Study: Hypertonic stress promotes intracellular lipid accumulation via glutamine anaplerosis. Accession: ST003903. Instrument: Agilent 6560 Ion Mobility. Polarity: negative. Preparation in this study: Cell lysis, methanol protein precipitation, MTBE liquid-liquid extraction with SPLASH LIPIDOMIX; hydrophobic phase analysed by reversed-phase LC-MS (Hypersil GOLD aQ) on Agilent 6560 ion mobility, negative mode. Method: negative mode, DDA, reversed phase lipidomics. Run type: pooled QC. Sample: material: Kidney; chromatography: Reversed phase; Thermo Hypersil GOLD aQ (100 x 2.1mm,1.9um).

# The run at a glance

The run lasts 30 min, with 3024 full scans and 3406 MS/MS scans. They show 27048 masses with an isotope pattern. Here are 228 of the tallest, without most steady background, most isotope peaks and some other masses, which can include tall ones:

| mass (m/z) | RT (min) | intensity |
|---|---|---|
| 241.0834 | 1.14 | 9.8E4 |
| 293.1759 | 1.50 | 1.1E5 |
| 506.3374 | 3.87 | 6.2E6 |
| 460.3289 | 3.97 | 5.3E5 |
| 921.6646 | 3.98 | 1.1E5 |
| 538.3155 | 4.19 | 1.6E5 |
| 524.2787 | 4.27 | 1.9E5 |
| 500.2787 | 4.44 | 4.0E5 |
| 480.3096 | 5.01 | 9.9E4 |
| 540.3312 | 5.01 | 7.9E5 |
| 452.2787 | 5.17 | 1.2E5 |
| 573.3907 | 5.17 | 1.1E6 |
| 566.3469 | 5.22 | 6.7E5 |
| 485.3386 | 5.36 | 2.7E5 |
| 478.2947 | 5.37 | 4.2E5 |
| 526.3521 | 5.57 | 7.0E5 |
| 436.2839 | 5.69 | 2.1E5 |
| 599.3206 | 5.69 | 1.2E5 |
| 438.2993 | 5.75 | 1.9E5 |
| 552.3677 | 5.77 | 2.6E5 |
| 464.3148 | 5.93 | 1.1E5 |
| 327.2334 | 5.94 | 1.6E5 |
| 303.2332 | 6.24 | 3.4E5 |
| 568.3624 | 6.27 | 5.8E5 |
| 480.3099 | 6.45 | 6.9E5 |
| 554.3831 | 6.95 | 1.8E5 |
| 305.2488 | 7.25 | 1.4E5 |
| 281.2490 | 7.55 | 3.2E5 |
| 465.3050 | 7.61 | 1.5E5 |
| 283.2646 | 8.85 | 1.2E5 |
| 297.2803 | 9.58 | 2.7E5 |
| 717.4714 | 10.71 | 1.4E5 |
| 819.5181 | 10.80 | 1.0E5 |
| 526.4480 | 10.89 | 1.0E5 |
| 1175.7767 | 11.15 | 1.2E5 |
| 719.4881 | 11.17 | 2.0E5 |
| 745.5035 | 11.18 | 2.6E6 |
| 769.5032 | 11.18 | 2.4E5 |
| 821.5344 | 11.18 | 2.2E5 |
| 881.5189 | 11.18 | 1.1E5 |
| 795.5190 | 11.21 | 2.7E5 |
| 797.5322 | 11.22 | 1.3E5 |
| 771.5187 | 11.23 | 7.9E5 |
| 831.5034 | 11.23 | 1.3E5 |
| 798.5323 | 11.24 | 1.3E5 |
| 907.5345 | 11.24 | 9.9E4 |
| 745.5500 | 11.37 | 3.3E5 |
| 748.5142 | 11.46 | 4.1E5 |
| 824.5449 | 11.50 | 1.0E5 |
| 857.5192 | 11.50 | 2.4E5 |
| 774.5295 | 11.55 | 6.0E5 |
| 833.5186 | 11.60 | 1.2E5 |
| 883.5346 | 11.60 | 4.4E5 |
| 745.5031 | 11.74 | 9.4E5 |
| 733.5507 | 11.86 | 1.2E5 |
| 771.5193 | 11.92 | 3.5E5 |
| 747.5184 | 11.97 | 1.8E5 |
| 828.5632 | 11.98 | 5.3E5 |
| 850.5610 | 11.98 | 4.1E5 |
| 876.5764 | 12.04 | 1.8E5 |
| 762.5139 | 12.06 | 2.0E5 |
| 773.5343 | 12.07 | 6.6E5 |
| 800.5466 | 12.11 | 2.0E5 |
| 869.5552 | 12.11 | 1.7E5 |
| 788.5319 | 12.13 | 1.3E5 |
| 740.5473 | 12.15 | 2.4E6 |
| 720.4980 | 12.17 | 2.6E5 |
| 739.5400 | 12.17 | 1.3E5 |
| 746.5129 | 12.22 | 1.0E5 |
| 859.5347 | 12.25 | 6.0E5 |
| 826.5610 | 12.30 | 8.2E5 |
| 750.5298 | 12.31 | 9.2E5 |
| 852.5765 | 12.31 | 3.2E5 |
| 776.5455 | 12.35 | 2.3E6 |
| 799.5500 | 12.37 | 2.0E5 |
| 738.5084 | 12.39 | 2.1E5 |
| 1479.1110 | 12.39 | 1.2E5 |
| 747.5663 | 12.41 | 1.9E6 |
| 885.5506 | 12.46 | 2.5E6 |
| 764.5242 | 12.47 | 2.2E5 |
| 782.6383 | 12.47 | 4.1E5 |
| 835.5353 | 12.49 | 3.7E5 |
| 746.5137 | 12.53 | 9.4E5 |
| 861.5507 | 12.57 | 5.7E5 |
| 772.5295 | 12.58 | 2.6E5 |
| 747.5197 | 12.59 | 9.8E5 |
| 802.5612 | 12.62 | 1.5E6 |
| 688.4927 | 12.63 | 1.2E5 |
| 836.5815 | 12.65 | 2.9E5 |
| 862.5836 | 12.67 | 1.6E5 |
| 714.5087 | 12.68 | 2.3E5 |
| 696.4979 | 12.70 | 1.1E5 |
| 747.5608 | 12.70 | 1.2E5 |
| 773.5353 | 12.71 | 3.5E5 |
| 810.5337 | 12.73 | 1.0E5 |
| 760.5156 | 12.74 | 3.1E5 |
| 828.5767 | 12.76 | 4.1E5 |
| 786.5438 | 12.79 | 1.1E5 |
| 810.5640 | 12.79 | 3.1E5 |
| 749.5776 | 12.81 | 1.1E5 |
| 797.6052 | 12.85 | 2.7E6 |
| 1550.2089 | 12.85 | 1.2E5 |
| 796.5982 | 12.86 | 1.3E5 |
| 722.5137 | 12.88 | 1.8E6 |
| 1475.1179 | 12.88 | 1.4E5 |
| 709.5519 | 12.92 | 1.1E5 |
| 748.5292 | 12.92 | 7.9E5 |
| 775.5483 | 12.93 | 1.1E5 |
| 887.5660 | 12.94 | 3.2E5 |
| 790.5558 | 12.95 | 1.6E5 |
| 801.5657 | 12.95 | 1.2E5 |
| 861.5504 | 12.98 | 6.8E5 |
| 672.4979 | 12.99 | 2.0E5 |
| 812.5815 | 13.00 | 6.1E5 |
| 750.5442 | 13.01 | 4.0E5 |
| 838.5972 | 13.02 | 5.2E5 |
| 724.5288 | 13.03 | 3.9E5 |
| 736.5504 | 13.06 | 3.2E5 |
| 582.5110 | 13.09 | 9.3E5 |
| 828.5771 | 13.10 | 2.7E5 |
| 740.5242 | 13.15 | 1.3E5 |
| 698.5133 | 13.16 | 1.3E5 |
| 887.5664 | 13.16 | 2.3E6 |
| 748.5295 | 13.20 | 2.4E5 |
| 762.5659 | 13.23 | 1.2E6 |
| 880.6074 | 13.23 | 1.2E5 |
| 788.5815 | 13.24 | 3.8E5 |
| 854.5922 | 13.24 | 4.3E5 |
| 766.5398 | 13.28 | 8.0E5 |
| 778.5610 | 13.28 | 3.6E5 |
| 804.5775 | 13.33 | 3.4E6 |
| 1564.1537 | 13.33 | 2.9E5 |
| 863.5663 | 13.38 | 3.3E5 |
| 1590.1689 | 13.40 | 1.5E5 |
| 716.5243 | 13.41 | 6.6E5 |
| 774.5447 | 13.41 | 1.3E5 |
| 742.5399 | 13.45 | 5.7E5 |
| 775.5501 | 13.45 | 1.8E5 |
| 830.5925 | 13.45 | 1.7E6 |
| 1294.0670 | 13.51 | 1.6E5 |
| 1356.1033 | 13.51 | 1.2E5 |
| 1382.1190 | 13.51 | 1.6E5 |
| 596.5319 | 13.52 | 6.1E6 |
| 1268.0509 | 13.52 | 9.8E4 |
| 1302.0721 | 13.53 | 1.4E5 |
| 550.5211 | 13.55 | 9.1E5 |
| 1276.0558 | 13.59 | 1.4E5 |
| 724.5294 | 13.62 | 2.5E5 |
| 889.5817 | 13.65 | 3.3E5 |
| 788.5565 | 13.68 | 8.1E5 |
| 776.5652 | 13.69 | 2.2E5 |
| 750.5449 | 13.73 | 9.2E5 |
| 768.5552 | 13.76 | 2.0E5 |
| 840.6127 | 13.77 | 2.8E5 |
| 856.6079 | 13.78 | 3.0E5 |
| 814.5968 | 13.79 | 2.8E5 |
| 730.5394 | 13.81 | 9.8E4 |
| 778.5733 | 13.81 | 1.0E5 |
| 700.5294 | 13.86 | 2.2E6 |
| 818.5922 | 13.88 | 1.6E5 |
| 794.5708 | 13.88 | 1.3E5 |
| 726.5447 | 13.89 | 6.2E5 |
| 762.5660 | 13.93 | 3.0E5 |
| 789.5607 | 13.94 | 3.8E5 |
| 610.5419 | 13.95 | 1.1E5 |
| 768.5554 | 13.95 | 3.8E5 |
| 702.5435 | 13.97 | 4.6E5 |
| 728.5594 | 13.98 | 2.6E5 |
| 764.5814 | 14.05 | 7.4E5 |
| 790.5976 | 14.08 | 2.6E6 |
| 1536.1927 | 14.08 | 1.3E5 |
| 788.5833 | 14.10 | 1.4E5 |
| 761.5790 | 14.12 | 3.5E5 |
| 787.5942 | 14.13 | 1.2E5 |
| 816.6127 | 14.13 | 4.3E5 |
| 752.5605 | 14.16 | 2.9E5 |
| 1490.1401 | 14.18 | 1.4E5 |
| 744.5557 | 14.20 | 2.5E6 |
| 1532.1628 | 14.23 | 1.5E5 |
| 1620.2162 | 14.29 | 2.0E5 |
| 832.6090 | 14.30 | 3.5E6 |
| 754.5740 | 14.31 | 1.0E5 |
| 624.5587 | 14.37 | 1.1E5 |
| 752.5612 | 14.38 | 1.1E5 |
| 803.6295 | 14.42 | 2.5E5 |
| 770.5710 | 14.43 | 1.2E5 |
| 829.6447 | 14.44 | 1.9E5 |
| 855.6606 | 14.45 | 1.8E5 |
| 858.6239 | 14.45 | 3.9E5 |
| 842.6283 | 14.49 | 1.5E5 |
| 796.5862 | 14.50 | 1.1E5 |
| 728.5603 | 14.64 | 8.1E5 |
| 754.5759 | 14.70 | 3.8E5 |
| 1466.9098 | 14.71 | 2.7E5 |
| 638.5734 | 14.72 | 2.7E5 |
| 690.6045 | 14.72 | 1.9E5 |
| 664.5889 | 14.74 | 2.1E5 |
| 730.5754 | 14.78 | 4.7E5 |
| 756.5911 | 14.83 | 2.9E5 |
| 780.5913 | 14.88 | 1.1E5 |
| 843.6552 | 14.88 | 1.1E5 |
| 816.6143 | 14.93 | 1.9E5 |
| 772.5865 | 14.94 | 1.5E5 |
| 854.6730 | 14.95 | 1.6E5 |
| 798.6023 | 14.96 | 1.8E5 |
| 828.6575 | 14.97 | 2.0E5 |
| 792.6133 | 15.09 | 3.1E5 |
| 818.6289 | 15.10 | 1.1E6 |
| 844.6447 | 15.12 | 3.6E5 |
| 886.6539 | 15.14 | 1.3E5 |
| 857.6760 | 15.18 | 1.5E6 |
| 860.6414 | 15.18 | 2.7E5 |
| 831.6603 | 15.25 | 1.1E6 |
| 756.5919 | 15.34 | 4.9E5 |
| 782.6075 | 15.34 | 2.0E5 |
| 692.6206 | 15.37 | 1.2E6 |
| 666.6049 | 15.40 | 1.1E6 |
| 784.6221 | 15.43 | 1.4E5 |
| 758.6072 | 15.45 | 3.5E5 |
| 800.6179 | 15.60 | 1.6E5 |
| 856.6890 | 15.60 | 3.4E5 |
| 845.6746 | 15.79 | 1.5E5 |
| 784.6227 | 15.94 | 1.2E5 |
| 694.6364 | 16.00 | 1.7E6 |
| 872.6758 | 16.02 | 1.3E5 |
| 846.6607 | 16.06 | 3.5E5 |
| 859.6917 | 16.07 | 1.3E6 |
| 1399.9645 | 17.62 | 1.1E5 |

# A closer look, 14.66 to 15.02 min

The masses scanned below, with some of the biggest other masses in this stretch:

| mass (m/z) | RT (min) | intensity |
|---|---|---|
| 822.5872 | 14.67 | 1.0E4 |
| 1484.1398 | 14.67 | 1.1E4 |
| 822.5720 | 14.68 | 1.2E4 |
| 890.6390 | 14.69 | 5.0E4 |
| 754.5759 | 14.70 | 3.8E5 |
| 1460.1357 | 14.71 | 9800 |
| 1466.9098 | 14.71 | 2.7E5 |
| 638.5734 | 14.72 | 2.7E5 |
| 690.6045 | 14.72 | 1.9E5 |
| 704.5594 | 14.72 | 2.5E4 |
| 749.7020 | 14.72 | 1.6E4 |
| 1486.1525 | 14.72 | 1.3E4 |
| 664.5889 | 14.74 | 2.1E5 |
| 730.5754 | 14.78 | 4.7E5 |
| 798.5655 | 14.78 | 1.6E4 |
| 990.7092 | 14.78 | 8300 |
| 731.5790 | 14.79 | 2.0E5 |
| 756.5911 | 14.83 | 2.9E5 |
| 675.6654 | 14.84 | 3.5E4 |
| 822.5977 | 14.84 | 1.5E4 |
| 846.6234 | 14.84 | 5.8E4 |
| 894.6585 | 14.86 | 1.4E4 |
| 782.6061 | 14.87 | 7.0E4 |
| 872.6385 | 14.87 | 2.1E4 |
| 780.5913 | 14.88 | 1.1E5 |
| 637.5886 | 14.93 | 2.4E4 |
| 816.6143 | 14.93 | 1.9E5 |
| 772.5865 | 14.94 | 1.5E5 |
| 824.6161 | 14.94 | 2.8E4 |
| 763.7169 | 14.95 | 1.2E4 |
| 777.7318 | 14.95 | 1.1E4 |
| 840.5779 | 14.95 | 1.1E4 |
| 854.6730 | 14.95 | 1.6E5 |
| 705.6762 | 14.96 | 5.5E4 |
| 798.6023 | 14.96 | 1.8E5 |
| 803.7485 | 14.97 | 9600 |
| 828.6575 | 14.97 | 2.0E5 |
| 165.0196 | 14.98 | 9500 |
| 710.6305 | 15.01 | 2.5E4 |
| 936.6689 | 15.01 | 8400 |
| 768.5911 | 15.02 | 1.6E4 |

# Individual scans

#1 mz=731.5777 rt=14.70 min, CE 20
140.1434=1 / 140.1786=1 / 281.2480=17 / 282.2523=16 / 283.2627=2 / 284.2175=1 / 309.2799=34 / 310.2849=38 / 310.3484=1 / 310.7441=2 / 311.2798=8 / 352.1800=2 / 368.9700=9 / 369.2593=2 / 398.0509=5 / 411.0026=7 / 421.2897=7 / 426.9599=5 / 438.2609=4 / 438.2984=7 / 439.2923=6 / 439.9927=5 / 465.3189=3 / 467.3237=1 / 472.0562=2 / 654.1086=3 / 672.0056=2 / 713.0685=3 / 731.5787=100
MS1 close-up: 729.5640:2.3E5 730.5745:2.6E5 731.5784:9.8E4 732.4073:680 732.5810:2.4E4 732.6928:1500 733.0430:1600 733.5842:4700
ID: Ion formula probably C41H81NO7P-. What was isolated is the M+1 isotope of that ion.

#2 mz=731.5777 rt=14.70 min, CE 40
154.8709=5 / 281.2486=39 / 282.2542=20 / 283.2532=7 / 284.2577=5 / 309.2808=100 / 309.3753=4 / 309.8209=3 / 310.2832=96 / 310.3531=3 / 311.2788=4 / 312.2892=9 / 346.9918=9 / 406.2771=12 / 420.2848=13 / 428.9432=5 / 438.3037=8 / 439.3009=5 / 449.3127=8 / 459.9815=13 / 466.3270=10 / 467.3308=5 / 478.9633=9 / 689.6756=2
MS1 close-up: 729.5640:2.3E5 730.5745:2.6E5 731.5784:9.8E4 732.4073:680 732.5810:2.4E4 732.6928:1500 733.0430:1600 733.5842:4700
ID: Ion formula probably C41H81NO7P-. What was isolated is the M+1 isotope of that ion.

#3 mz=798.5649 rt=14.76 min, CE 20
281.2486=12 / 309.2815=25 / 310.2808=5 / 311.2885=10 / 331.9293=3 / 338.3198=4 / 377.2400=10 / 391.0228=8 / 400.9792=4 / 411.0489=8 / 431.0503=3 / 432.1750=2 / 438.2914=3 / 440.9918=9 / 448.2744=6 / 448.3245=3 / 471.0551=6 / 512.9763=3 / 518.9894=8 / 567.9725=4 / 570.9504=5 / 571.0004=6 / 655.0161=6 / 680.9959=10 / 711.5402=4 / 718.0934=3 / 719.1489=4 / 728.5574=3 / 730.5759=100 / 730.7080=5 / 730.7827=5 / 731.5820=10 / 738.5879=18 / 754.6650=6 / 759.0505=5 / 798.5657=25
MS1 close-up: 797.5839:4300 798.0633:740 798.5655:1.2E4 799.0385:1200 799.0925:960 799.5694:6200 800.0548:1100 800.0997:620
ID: Ion formula probably C44H81NO9P-. Confidence 0.53.
Peaks: 281.2486 = C18H33O2-; 798.5657 = C44H81NO9P- (precursor)

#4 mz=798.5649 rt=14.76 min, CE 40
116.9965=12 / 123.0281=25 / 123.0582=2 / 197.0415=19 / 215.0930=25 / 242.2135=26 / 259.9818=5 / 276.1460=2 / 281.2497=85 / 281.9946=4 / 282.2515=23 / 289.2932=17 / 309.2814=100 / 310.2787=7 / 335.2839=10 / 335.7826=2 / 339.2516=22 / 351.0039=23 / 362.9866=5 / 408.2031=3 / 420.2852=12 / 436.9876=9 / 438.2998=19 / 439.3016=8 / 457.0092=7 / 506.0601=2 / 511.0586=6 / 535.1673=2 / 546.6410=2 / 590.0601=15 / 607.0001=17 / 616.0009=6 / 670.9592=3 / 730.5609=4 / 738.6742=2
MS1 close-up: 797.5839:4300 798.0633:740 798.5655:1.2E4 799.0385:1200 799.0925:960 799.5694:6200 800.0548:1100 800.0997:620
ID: Ion formula probably C42H82NNaO9P-. This ion alone may not settle the call.

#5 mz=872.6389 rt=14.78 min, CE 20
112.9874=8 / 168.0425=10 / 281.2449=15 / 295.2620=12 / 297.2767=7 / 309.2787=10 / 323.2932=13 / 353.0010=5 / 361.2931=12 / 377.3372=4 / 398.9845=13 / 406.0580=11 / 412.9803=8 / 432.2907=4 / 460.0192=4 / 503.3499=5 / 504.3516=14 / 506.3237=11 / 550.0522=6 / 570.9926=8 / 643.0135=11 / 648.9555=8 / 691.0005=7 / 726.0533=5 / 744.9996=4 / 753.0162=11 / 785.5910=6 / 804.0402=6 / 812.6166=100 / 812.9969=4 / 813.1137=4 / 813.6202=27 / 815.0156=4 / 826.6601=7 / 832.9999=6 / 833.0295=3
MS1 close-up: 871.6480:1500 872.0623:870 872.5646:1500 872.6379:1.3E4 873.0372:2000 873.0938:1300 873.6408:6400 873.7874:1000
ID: Ion formula probably C48H91NO10P-.
Peaks: 112.9874 = C4HO4-; 168.0425 = C4H11NO4P-; 309.2787 = C20H37O2-; 503.3499 = C27H52O6P-; 506.3237 = C25H49NO7P-; 812.6166 = C46H87NO8P- loss of C2H4O2

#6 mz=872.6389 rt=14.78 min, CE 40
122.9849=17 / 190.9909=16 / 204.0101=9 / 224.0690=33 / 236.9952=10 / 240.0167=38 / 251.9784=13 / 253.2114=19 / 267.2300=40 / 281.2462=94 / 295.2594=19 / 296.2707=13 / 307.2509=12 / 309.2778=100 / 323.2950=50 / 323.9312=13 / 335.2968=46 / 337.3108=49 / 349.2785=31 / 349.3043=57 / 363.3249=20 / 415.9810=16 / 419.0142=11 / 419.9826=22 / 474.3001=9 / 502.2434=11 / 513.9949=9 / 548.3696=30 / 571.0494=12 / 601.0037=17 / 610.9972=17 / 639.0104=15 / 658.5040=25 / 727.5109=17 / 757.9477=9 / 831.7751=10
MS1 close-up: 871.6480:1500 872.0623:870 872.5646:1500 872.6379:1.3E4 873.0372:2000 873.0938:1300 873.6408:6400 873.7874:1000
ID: Ion formula probably C48H91NO10P-. This scan alone may not settle the call.

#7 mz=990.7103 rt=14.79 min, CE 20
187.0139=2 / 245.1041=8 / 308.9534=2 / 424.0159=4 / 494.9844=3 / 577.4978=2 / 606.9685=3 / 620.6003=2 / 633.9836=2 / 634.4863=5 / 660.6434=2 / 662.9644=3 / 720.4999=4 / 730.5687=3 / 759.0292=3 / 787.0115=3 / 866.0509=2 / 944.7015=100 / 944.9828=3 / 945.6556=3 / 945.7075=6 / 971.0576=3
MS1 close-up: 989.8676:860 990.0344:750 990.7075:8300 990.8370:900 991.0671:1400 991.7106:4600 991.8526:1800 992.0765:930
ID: Ion formula C53H100NO15-; adduct and structure open. Confidence 0.95.
Peaks: 634.4863 = C34H68NO9-; 944.7015 = C52H98NO13- loss of CH2O2

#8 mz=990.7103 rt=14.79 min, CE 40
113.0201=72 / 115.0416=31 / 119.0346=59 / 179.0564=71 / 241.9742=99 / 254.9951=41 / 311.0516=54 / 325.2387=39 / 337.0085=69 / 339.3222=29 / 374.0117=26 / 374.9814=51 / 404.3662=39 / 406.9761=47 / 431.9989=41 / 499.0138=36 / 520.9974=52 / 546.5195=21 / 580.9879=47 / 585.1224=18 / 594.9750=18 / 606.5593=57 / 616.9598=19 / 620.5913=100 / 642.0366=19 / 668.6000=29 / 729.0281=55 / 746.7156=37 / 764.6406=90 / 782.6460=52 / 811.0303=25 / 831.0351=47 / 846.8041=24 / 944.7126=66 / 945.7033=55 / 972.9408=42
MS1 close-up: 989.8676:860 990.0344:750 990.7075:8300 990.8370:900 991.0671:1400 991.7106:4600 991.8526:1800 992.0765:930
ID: Ion formula C53H100NO15-; adduct and structure open. This scan alone may not settle the call.

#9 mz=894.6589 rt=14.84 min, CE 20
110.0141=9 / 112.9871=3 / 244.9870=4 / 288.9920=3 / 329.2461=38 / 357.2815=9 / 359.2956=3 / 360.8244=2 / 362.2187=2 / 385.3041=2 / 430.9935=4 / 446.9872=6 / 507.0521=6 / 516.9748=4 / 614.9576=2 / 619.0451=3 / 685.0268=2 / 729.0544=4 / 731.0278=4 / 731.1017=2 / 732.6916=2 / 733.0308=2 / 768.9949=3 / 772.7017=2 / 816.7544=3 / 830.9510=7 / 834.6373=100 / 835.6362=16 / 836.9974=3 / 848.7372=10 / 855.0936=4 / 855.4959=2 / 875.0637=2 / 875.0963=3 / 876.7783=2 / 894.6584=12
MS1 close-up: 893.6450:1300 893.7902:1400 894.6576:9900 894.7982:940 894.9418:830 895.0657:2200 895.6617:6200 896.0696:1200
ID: Ion formula probably C51H93NO9P-. Confidence 0.80.
Peaks: 834.6373 = C49H89NO7P- loss of C2H4O2; 894.6584 = C51H93NO9P- (precursor)

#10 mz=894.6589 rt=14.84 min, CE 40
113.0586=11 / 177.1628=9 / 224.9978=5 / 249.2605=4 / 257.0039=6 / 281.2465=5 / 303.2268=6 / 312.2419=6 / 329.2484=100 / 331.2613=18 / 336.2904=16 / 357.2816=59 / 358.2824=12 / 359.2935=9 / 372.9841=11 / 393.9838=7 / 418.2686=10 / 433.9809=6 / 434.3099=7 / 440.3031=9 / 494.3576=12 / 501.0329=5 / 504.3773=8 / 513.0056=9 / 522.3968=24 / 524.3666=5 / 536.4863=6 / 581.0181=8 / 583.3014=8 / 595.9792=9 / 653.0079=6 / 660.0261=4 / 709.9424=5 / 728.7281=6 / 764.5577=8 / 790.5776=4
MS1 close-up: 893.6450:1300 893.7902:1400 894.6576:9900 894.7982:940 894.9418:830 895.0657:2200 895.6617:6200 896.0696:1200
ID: Ion formula probably C51H93NO9P-. This scan alone may not settle the call.

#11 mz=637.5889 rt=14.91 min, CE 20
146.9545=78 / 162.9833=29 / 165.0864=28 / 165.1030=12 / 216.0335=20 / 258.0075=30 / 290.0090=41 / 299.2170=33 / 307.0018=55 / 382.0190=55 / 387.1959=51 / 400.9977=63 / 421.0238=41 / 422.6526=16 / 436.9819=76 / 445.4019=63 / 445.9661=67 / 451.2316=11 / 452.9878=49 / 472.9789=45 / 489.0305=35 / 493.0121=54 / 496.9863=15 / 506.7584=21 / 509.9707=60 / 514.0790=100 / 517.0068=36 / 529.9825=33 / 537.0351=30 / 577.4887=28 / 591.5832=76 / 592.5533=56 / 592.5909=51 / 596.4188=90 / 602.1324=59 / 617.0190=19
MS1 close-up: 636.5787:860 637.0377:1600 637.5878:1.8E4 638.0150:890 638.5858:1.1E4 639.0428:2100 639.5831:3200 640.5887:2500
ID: Ion formula probably C39H77N2O4-. This scan alone may not settle the call. Much of the strong signal is not assigned to this ion.

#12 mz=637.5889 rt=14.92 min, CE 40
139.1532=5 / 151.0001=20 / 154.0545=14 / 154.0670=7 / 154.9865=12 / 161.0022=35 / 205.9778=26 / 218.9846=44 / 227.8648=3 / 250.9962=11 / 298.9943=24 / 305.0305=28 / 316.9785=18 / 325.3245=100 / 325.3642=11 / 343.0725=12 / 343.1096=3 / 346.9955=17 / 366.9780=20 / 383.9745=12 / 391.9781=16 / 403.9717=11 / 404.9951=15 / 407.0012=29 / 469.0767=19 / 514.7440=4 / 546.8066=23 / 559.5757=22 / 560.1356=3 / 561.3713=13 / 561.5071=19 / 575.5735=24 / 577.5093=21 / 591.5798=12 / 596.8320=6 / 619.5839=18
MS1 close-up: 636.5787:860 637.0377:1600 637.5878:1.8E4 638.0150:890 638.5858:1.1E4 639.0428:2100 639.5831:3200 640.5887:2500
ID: Ion formula probably C39H77N2O4-. Much of the strong signal is not assigned to this ion.

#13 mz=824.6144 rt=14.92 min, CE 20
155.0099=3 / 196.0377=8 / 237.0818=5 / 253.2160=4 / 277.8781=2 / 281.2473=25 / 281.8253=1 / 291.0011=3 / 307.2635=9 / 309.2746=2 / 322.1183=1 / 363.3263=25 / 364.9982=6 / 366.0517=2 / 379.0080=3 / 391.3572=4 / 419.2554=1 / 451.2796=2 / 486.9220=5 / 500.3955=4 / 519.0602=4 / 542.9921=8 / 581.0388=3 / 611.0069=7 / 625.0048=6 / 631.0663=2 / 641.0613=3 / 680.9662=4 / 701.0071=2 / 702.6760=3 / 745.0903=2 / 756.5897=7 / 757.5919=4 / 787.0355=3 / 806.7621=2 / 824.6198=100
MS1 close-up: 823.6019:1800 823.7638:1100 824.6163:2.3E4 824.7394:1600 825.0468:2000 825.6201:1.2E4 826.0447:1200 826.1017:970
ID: Level 3: PE 18:1_24:2 | C47H88NO8P | [M-H]-.
Peaks: 196.0377 = C5H11NO5P-; 253.2160 = C16H29O2-; 281.2473 = C18H33O2-; 307.2635 = C20H35O2-; 363.3263 = C24H43O2-; 391.3572 = C26H47O2-; 419.2554 = C21H40O6P-; 756.5897 = C43H83NO7P- loss of C4H4O; 824.6198 = C47H87NO8P- (precursor)

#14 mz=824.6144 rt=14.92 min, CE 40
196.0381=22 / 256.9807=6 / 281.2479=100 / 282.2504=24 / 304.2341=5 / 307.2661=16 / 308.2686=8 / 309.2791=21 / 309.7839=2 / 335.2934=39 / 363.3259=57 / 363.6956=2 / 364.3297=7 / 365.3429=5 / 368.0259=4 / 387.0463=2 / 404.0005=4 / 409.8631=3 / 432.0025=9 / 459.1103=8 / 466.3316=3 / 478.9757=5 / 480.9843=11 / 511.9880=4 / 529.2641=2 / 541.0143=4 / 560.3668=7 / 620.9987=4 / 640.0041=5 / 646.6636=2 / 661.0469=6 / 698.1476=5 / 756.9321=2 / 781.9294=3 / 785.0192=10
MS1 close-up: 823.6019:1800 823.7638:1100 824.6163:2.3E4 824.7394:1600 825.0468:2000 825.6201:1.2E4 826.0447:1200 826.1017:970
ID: Level 3: PE 42:3 | C47H88NO8P | [M-H]-.
Peaks: 196.0381 = C5H11NO5P-; 281.2479 = C18H33O2-; 309.2791 = C20H37O2-; 335.2934 = C22H39O2-; 363.3259 = C24H43O2-

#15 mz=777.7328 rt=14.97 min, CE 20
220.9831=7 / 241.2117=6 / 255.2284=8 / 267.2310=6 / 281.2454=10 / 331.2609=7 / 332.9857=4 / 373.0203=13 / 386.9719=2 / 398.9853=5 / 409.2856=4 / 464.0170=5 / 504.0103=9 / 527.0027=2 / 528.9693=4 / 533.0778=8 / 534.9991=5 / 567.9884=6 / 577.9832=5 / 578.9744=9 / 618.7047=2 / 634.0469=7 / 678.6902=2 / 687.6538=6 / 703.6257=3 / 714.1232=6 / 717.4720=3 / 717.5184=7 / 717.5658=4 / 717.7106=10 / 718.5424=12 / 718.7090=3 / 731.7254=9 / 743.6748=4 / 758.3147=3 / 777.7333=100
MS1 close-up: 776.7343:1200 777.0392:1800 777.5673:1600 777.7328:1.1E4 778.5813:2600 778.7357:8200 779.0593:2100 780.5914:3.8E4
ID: Precursor loses CH2O2 to 731.7254, C2H4O2 to 717.7106. Formula: undetermined. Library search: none.

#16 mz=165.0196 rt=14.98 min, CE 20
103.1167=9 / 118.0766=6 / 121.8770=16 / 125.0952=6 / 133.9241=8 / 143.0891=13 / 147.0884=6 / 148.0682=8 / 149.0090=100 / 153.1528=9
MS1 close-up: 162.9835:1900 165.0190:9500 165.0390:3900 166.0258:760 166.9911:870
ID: Ion formula probably C8H5O4-. Much of the strong signal is not assigned to this ion.

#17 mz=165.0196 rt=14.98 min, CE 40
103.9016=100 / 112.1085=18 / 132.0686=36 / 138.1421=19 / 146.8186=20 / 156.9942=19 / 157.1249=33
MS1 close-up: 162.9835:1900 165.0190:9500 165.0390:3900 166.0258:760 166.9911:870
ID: Ion formula probably C8H5O4-. Much of the strong signal is not assigned to this ion.

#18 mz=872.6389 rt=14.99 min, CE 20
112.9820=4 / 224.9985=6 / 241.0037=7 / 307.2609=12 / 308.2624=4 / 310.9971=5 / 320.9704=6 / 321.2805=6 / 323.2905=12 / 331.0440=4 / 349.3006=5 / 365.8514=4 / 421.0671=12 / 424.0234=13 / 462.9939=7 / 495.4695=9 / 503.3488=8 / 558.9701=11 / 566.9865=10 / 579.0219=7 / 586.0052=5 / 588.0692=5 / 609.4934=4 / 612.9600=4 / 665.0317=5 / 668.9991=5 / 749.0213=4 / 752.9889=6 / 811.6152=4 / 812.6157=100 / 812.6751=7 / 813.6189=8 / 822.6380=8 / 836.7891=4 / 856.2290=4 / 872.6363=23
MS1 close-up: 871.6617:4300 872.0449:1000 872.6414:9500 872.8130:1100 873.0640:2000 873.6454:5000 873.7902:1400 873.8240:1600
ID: Ion formula probably C48H91NO10P-.
Peaks: 503.3488 = C27H52O6P-; 812.6157 = C46H87NO8P- loss of C2H4O2; 872.6363 = C48H91NO10P- (precursor)

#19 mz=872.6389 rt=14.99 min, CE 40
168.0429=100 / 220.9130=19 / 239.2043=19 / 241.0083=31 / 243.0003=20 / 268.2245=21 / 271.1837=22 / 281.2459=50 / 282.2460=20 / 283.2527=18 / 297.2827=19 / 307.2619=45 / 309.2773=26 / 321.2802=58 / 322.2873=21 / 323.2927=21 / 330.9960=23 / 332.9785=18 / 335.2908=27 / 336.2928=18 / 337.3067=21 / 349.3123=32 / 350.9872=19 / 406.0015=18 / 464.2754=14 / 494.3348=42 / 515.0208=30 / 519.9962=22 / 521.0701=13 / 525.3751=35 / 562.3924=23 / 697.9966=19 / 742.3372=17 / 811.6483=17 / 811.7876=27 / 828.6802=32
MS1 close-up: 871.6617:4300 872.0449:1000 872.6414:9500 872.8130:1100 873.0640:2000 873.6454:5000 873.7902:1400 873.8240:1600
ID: Ion formula C48H91NO10P-; adduct and structure open. This scan alone may not settle the call.

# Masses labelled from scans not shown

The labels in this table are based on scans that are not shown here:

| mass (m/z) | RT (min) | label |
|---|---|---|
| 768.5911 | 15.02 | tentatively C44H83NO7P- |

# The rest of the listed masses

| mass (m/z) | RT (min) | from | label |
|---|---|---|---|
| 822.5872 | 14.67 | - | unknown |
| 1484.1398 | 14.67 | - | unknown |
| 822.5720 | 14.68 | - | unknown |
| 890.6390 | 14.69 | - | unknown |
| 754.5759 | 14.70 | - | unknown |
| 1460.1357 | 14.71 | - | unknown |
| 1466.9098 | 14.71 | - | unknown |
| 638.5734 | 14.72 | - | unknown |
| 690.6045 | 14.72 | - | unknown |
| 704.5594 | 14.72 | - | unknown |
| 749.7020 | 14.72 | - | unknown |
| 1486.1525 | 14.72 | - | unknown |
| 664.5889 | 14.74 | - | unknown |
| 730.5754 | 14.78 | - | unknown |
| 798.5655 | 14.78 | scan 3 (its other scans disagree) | tentatively C44H81NO9P- |
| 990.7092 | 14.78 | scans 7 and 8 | C53H100NO15- |
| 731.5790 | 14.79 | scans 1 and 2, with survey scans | probably an isotope peak of 730.5754 |
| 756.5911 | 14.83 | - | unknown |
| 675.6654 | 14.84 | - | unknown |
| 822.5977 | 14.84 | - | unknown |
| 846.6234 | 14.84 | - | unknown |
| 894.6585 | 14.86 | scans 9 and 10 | tentatively C51H93NO9P- |
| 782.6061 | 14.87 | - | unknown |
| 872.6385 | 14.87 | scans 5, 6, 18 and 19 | tentatively C48H91NO10P- |
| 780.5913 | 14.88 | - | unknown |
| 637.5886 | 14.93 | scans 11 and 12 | tentatively C39H77N2O4- (the spectrum may be mixed) |
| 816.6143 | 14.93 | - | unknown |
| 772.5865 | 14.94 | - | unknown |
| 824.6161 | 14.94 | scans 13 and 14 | PE 18:1_24:2, C47H88NO8P [M-H]- |
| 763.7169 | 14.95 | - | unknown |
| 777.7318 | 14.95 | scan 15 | unknown |
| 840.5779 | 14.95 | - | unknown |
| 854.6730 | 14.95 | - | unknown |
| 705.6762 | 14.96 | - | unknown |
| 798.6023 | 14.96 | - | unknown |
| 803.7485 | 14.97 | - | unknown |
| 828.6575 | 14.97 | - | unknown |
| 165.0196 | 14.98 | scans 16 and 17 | tentatively C8H5O4- (the spectrum may be mixed) |
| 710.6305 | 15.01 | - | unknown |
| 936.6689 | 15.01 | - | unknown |